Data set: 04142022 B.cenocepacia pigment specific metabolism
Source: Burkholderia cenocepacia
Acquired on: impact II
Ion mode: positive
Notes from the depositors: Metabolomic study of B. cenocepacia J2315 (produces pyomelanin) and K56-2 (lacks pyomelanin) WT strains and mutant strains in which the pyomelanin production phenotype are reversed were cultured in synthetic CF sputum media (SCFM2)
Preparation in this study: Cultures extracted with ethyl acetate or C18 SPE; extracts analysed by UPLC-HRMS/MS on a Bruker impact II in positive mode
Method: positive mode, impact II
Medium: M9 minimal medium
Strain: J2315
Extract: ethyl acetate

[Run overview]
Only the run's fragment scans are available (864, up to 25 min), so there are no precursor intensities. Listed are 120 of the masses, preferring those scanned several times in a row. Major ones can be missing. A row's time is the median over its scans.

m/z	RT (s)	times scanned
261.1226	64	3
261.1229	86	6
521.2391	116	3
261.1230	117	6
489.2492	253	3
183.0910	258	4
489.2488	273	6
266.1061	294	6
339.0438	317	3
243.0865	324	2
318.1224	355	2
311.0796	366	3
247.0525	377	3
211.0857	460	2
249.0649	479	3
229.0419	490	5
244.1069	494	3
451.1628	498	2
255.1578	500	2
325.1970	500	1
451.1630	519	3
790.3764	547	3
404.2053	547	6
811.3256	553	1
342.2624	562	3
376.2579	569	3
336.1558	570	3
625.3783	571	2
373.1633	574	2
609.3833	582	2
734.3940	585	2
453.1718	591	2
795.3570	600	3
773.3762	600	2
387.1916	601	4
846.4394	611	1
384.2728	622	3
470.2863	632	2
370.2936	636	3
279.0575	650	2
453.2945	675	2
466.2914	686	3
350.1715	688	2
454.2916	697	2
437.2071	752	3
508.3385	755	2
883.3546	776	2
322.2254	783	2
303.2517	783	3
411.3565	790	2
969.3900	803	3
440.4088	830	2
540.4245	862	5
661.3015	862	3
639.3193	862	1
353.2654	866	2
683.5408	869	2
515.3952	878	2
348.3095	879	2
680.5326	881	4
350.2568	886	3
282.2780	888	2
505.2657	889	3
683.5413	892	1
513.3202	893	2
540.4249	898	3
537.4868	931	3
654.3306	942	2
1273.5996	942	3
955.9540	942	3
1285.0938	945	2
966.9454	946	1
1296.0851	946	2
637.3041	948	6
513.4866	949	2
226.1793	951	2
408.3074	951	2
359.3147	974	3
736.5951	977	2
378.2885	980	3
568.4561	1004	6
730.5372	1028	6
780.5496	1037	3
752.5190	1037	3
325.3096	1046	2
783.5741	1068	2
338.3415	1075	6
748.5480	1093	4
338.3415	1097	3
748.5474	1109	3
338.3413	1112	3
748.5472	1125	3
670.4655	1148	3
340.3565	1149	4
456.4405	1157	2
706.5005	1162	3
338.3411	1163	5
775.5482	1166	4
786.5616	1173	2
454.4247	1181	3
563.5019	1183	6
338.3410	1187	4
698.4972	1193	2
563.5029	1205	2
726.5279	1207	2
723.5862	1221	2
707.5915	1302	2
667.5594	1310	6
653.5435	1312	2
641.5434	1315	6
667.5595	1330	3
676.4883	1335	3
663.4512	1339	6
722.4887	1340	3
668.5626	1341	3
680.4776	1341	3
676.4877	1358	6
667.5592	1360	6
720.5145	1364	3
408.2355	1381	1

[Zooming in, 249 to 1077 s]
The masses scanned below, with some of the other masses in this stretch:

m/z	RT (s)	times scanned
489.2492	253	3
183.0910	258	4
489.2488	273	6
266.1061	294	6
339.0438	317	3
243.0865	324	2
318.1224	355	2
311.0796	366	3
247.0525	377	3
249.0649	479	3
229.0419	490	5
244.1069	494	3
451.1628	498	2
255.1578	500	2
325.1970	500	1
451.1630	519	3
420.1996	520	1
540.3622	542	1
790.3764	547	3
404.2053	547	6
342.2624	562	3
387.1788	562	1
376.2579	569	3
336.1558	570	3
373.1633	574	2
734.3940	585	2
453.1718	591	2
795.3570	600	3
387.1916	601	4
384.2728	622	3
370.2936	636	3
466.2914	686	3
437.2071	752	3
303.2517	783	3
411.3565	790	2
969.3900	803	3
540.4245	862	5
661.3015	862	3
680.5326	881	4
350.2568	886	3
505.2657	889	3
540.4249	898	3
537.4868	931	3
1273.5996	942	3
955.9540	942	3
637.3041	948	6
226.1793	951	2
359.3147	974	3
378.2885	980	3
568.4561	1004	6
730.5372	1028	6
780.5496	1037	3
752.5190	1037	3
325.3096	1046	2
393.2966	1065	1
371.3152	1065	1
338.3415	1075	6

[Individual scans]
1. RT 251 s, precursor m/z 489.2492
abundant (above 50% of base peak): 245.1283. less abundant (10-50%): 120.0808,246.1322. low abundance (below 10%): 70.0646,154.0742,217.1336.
The ion is C28H33N4O4+. Likely class: Carboxylic acids and derivatives.
Peak formulas, by exact mass:
245.1283 C14H17N2O2+
217.1336 C13H17N2O+
120.0808 C8H10N+
70.0646 C4H8N+

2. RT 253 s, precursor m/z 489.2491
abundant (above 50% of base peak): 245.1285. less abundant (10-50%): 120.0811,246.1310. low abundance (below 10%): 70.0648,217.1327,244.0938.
The ion is C28H33N4O4+. Likely class: Carboxylic acids and derivatives.
Peak formulas, by exact mass:
245.1285 C14H17N2O2+
217.1327 C13H17N2O+
120.0811 C8H10N+
70.0648 C4H8N+

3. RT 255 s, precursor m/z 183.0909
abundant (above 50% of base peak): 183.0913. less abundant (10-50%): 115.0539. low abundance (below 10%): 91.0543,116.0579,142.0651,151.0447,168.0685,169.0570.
C12H10N2, seen as [M+H]+; assigned to Harman, Cc1nccc2c1[nH]c1ccccc12. Likely class: Harmala alkaloids.
Chance of each structure for C12H10N2 [M+H]+:
Harman, Cc1nccc2c1[nH]c1ccccc12: 0.91
something else: 0.09
Peak formulas, by exact mass:
183.0913 precursor
168.0685 C11H8N2+•
142.0651 C10H8N+ (C2H3N lost)
115.0539 C9H7+ (C3H4N2 lost)
91.0543 C7H7+ (C5H4N2 lost)

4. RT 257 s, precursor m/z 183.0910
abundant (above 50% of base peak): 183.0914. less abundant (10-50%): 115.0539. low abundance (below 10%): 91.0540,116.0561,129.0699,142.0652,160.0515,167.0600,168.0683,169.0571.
C12H10N2, seen as [M+H]+; assigned to Harman, Cc1nccc2c1[nH]c1ccccc12. Likely class: Harmala alkaloids.
Chance of each structure for C12H10N2 [M+H]+:
Harman, Cc1nccc2c1[nH]c1ccccc12: 0.92
something else: 0.08
Peak formulas, by exact mass:
183.0914 precursor
168.0683 C11H8N2+•
167.0600 C11H7N2+ (CH4 lost)
142.0652 C10H8N+ (C2H3N lost)
129.0699 C10H9+ (C2H2N2 lost)
115.0539 C9H7+ (C3H4N2 lost)
91.0540 C7H7+ (C5H4N2 lost)

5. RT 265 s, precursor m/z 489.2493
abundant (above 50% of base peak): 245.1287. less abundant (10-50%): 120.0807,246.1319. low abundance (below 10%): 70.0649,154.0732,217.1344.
The ion is C28H33N4O4+. Likely class: Carboxylic acids and derivatives.
Peak formulas, by exact mass:
245.1287 C14H17N2O2+
217.1344 C13H17N2O+
120.0807 C8H10N+
70.0649 C4H8N+

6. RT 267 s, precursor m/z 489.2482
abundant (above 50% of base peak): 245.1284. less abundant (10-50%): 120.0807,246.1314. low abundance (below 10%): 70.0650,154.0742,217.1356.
The ion is C28H33N4O4+. Likely class: Carboxylic acids and derivatives.
Peak formulas, by exact mass:
245.1284 C14H17N2O2+
120.0807 C8H10N+
70.0650 C4H8N+

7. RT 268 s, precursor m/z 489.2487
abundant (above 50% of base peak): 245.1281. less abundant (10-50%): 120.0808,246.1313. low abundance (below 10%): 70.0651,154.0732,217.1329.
The ion is C28H33N4O4+. Likely class: Carboxylic acids and derivatives.
Peak formulas, by exact mass:
245.1281 C14H17N2O2+
120.0808 C8H10N+
70.0651 C4H8N+

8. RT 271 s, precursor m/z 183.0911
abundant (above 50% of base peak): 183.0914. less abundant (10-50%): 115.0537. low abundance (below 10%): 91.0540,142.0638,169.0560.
The ion is C12H11N2+.
Peak formulas, by exact mass:
183.0914 precursor
142.0638 C10H8N+ (C2H3N lost)
115.0537 C9H7+ (C3H4N2 lost)
91.0540 C7H7+ (C5H4N2 lost)

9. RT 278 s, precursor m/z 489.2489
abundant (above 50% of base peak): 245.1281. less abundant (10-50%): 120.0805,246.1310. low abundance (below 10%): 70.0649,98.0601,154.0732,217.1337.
The ion is C28H33N4O4+. Likely class: Carboxylic acids and derivatives.
Peak formulas, by exact mass:
245.1281 C14H17N2O2+
217.1337 C13H17N2O+
120.0805 C8H10N+
70.0649 C4H8N+

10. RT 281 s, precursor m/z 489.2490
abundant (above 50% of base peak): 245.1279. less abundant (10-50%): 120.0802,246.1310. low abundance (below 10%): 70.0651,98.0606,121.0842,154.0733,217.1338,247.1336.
The ion is C28H33N4O4+. Likely class: Carboxylic acids and derivatives.
Peak formulas, by exact mass:
245.1279 C14H17N2O2+
217.1338 C13H17N2O+
120.0802 C8H10N+
70.0651 C4H8N+

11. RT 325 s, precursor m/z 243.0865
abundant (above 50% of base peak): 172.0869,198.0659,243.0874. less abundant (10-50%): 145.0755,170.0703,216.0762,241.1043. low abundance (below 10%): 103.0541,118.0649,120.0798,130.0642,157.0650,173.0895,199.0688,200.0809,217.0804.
Neutral formula C12H10N4O2 ([M+H]+); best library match lumichrome, SMILES Cc1cc2nc3[nH]c(=O)[nH]c(=O)c3nc2cc1C. Class: Organoheterocyclic compounds > Pteridines and derivatives.
Peak formulas, by exact mass:
243.0874 precursor
216.0762 C11H10N3O2+ (HCN lost)
200.0809 C11H10N3O+ (HNCO lost)
198.0659 C11H8N3O+ (CH3NO lost)
172.0869 C10H10N3+ (C2HNO2 lost)
170.0703 C10H8N3+ (C2H3NO2 lost)
145.0755 C9H9N2+ (C3H2N2O2 lost)
130.0642 C9H8N+
118.0649 C8H8N+
103.0541 C8H7+

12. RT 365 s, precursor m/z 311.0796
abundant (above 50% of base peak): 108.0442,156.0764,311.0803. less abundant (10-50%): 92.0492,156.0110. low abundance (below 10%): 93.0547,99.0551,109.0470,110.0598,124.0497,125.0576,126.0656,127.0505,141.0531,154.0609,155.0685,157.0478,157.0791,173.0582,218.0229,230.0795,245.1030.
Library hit: Sulfadimethoxine; C12H14N4O4S; [M+H]+; COc1cc(NS(=O)(=O)c2ccc(N)cc2)nc(OC)n1. Alternative with the same formula: Sulfadoxine (COc1ncnc(NS(=O)(=O)c2ccc(N)cc2)c1OC). Compound class: Benzene and substituted derivatives.
Peak formulas, by exact mass:
311.0803 precursor
245.1030 C12H13N4O2+ (H2O2S lost)
218.0229 C6H8N3O4S+ (C6H7N lost)
156.0764 C6H10N3O2+
156.0110 C6H6NO2S+
154.0609 C6H8N3O2+
127.0505 C5H7N2O2+
126.0656 C5H8N3O+
124.0497 C5H6N3O+
110.0598 C6H8NO+
108.0442 C6H6NO+
99.0551 C4H7N2O+
92.0492 C6H6N+

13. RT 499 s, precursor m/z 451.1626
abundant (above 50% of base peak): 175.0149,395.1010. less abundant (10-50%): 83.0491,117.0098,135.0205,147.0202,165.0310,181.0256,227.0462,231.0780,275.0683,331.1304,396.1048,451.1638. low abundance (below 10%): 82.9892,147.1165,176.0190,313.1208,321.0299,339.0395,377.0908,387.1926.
Ion formula probably C19H33O8P2+.
Peak formulas, by exact mass:
451.1638 precursor
395.1010 C15H25O8P2+ (C4H8 lost)
377.0908 C15H23O7P2+ (C4H10O lost)
339.0395 C11H17O8P2+
321.0299 C11H15O7P2+
313.1208 C15H22O5P+
231.0780 C10H16O4P+
227.0462 C10H12O4P+
181.0256 C5H10O5P+
175.0149 C6H8O4P+
165.0310 C5H10O4P+
147.1165 C11H15+
147.0202 C5H8O3P+
135.0205 C4H8O3P+
83.0491 C5H7O+
82.9892 H4O3P+

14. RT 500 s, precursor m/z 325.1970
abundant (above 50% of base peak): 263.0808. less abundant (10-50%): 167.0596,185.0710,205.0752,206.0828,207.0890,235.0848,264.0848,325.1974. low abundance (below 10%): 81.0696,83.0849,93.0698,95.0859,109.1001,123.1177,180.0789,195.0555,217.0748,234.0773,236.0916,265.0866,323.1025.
Low-mass fragments fit 95.0859 C7H11+, 93.0698 C7H9+, 81.0696 C6H9+. Formula: undetermined. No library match.

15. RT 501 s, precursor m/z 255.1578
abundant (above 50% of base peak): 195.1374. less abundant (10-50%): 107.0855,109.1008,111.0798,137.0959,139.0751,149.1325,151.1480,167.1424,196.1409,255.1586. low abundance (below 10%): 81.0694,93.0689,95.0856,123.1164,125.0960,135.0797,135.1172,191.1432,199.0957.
Ion C14H23O4+, likely [M+H]+ of C14H22O4; structure open.
Peak formulas, by exact mass:
255.1586 precursor
199.0957 C10H15O4+ (C4H8 lost)
195.1374 C12H19O2+ (C2H4O2 lost)
191.1432 C13H19O+ (CH2O2 + H2O lost)
167.1424 C11H19O+ (C3H4O3 lost)
151.1480 C11H19+
149.1325 C11H17+
139.0751 C8H11O2+
137.0959 C9H13O+
135.1172 C10H15+
135.0797 C9H11O+
125.0960 C8H13O+
111.0798 C7H11O+
109.1008 C8H13+
107.0855 C8H11+
95.0856 C7H11+
93.0689 C7H9+
81.0694 C6H9+

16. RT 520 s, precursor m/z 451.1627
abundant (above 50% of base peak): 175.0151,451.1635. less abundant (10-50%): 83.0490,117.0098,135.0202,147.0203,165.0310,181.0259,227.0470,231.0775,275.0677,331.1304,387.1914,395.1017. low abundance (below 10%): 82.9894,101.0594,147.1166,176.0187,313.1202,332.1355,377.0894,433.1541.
Ion formula probably C19H33O8P2+.
Peak formulas, by exact mass:
451.1635 precursor
433.1541 C19H31O7P2+ (H2O lost)
395.1017 C15H25O8P2+ (C4H8 lost)
377.0894 C15H23O7P2+ (C4H10O lost)
313.1202 C15H22O5P+
231.0775 C10H16O4P+
181.0259 C5H10O5P+
175.0151 C6H8O4P+
165.0310 C5H10O4P+
147.1166 C11H15+
147.0203 C5H8O3P+
135.0202 C4H8O3P+
101.0594 C5H9O2+
83.0490 C5H7O+
82.9894 H4O3P+

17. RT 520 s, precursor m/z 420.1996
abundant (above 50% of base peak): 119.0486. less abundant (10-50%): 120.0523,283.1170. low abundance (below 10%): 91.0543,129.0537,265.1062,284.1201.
Ion C22H30NO7+, likely [M+NH4]+ of C22H26O7; structure open.
Peak formulas, by exact mass:
283.1170 C14H19O6+
265.1062 C14H17O5+
119.0486 C8H7O+
91.0543 C7H7+

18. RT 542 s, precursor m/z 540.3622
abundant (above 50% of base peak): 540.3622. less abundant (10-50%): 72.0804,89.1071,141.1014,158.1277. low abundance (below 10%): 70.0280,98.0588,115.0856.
Low-mass fragments fit 158.1277 C7H16N3O+, 115.0856 C5H11N2O+, 89.1071 C4H13N2+, 72.0804 C4H10N+, 70.0280 C3H4NO+. Ranked ion formulas (unconfirmed): C28H50N3O7+ 0.20. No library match.

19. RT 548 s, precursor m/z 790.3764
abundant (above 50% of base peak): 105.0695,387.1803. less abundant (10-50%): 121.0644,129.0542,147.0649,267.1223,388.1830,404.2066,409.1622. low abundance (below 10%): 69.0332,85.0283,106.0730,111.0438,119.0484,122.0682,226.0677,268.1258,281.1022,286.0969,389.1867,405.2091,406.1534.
Ion C44H56NO12+, likely [2M+NH4]+ of C22H26O6; structure open. Another ion of the same compound would help confirm this.
Peak formulas, by exact mass:
409.1622 C24H25O6+
404.2066 C22H30NO6+
387.1803 C22H27O6+
267.1223 C14H19O5+
147.0649 C6H11O4+
129.0542 C6H9O3+
121.0644 C8H9O+
105.0695 C8H9+

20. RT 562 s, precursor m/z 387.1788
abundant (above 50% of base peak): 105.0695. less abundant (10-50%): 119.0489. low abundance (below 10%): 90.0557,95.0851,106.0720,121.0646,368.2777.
Tentatively Cc1ccc(C2OC3COC(c4ccc(C)cc4)OC3C(C(O)CO)O2)cc1 (C22H26O6, [M+H]+).
Chance of each structure for C22H26O6 [M+H]+:
Cc1ccc(C2OC3COC(c4ccc(C)cc4)OC3C(C(O)CO)O2)cc1: 0.50
Cc1ccc(C2OCC(C3OC(c4ccc(C)cc4)OC3C(O)CO)O2)cc1: 0.05
Cc1ccc(C2OCC(C(O)C(O)C3COC(c4ccc(C)cc4)O3)O2)cc1: 0.04
something else: 0.41
Peak formulas, by exact mass:
121.0646 C8H9O+
119.0489 C8H7O+
105.0695 C8H9+
95.0851 C7H11+

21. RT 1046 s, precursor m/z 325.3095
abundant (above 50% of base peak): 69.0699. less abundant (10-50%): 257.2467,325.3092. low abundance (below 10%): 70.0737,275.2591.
Ion C21H41O2+, likely [M+H]+ of C21H40O2; structure open. Likely class: Fatty Acyls.
Chance of each structure for C21H40O2 [M+H]+:
3-Methyl-3-butenyl hexadecanoate, C=C(C)CCOC(=O)CCCCCCCCCCCCCCC: 0.23
2-methylbut-1-enyl hexadecanoate, CCCCCCCCCCCCCCCC(=O)OC=C(C)CC: 0.04
something else: 0.73
Peak formulas, by exact mass:
325.3092 precursor
257.2467 C16H33O2+ (C5H8 lost)
69.0699 C5H9+

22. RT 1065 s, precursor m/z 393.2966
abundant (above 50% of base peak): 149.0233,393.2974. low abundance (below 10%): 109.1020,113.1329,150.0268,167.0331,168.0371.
Ion C22H42NaO4+, likely [M+Na]+ of C22H42O4; structure open.

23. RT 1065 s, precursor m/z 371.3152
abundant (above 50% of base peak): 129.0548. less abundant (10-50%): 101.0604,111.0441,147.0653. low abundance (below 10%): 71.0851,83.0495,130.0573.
Appears at about the same time as scan 22, and the two masses fit one molecule, C22H42O4, as [M+Na]+ there and [M+H]+ here. Level 2: Di(2-ethylhexyl) adipate | C22H42O4 | [M+H]+ | CCCCC(CC)COC(=O)CCCCC(=O)OCC(CC)CCCC. Class: Lipids and lipid-like molecules > Fatty Acyls.
Peak formulas, by exact mass:
147.0653 C6H11O4+
129.0548 C6H9O3+
111.0441 C6H7O2+
101.0604 C5H9O2+
83.0495 C5H7O+
71.0851 C5H11+

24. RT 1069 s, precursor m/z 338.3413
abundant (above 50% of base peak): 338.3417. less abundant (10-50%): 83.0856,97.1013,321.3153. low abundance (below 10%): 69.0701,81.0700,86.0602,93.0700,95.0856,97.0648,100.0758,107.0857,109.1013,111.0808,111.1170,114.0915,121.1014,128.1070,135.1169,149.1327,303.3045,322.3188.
Ion C22H44NO+, likely [M+H]+ of C22H43NO; structure open. Likely class: Fatty Acyls.
Peak formulas, by exact mass:
338.3417 precursor
321.3153 C22H41O+ (NH3 lost)
303.3045 C22H39+ (H2O + NH3 lost)
149.1327 C11H17+
135.1169 C10H15+
128.1070 C7H14NO+
121.1014 C9H13+
114.0915 C6H12NO+
111.1170 C8H15+
111.0808 C7H11O+
109.1013 C8H13+
107.0857 C8H11+
100.0758 C5H10NO+
97.1013 C7H13+
97.0648 C6H9O+
95.0856 C7H11+
93.0700 C7H9+
86.0602 C4H8NO+
83.0856 C6H11+
81.0700 C6H9+
69.0701 C5H9+

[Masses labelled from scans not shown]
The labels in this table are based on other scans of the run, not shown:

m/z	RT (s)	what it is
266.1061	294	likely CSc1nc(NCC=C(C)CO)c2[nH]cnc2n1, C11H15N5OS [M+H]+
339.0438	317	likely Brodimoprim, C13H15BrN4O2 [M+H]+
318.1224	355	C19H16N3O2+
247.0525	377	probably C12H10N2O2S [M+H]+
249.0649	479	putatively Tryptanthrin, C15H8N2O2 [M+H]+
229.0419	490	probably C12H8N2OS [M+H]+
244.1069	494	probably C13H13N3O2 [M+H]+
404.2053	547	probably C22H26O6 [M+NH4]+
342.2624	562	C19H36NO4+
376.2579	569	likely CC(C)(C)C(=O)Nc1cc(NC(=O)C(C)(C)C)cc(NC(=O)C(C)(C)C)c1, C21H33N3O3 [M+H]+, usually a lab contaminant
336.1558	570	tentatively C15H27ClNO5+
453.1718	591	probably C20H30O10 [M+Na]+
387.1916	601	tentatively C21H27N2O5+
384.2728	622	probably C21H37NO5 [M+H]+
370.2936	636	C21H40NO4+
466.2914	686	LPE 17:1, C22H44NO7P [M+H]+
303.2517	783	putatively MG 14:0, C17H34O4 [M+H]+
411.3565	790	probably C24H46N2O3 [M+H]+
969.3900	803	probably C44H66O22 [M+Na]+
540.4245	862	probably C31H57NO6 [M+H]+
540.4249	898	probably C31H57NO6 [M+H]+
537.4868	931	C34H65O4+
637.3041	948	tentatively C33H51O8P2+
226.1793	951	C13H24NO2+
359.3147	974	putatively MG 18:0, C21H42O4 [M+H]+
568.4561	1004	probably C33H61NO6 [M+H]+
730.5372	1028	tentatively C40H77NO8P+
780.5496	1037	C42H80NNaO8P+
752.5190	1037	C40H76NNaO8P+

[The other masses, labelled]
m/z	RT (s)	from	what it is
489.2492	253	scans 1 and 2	C28H33N4O4+
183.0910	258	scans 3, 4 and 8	Harman, C12H10N2 [M+H]+
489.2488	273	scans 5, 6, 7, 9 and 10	C28H33N4O4+
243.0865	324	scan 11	putatively lumichrome, C12H10N4O2 [M+H]+
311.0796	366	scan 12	putatively Sulfadimethoxine or an isomer, C12H14N4O4S [M+H]+, often an added standard
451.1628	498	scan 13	tentatively C19H33O8P2+
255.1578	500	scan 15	probably C14H22O4 [M+H]+
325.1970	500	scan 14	no label
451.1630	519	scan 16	tentatively C19H33O8P2+
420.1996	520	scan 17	probably C22H26O7 [M+NH4]+
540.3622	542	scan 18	no label
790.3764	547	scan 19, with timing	probably [2M+NH4]+ of the molecule that gives 404.2053 (C22H26O6)
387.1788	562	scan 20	tentatively Cc1ccc(C2OC3COC(c4ccc(C)cc4)OC3C(C(O)CO)O2)cc1, C22H26O6 [M+H]+
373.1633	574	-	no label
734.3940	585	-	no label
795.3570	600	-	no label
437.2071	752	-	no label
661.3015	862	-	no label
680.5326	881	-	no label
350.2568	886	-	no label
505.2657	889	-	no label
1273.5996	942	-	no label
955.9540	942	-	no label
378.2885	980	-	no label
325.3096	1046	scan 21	probably C21H40O2 [M+H]+
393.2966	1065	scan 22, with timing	probably [M+Na]+ of the molecule that gives 371.3152 (putatively Di(2-ethylhexyl) adipate), usually a lab contaminant
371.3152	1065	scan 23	putatively Di(2-ethylhexyl) adipate, C22H42O4 [M+H]+, usually a lab contaminant
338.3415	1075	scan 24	probably C22H43NO [M+H]+

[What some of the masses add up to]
- At 547 s, 2 masses probably come from one molecule, C22H26O6: 404.2053 [M+NH4]+ and 790.3764 [2M+NH4]+.
- At 1065 s, 2 masses probably come from one molecule, putatively Di(2-ethylhexyl) adipate (C22H42O4), usually a lab contaminant: 371.3152 [M+H]+ and 393.2966 [M+Na]+.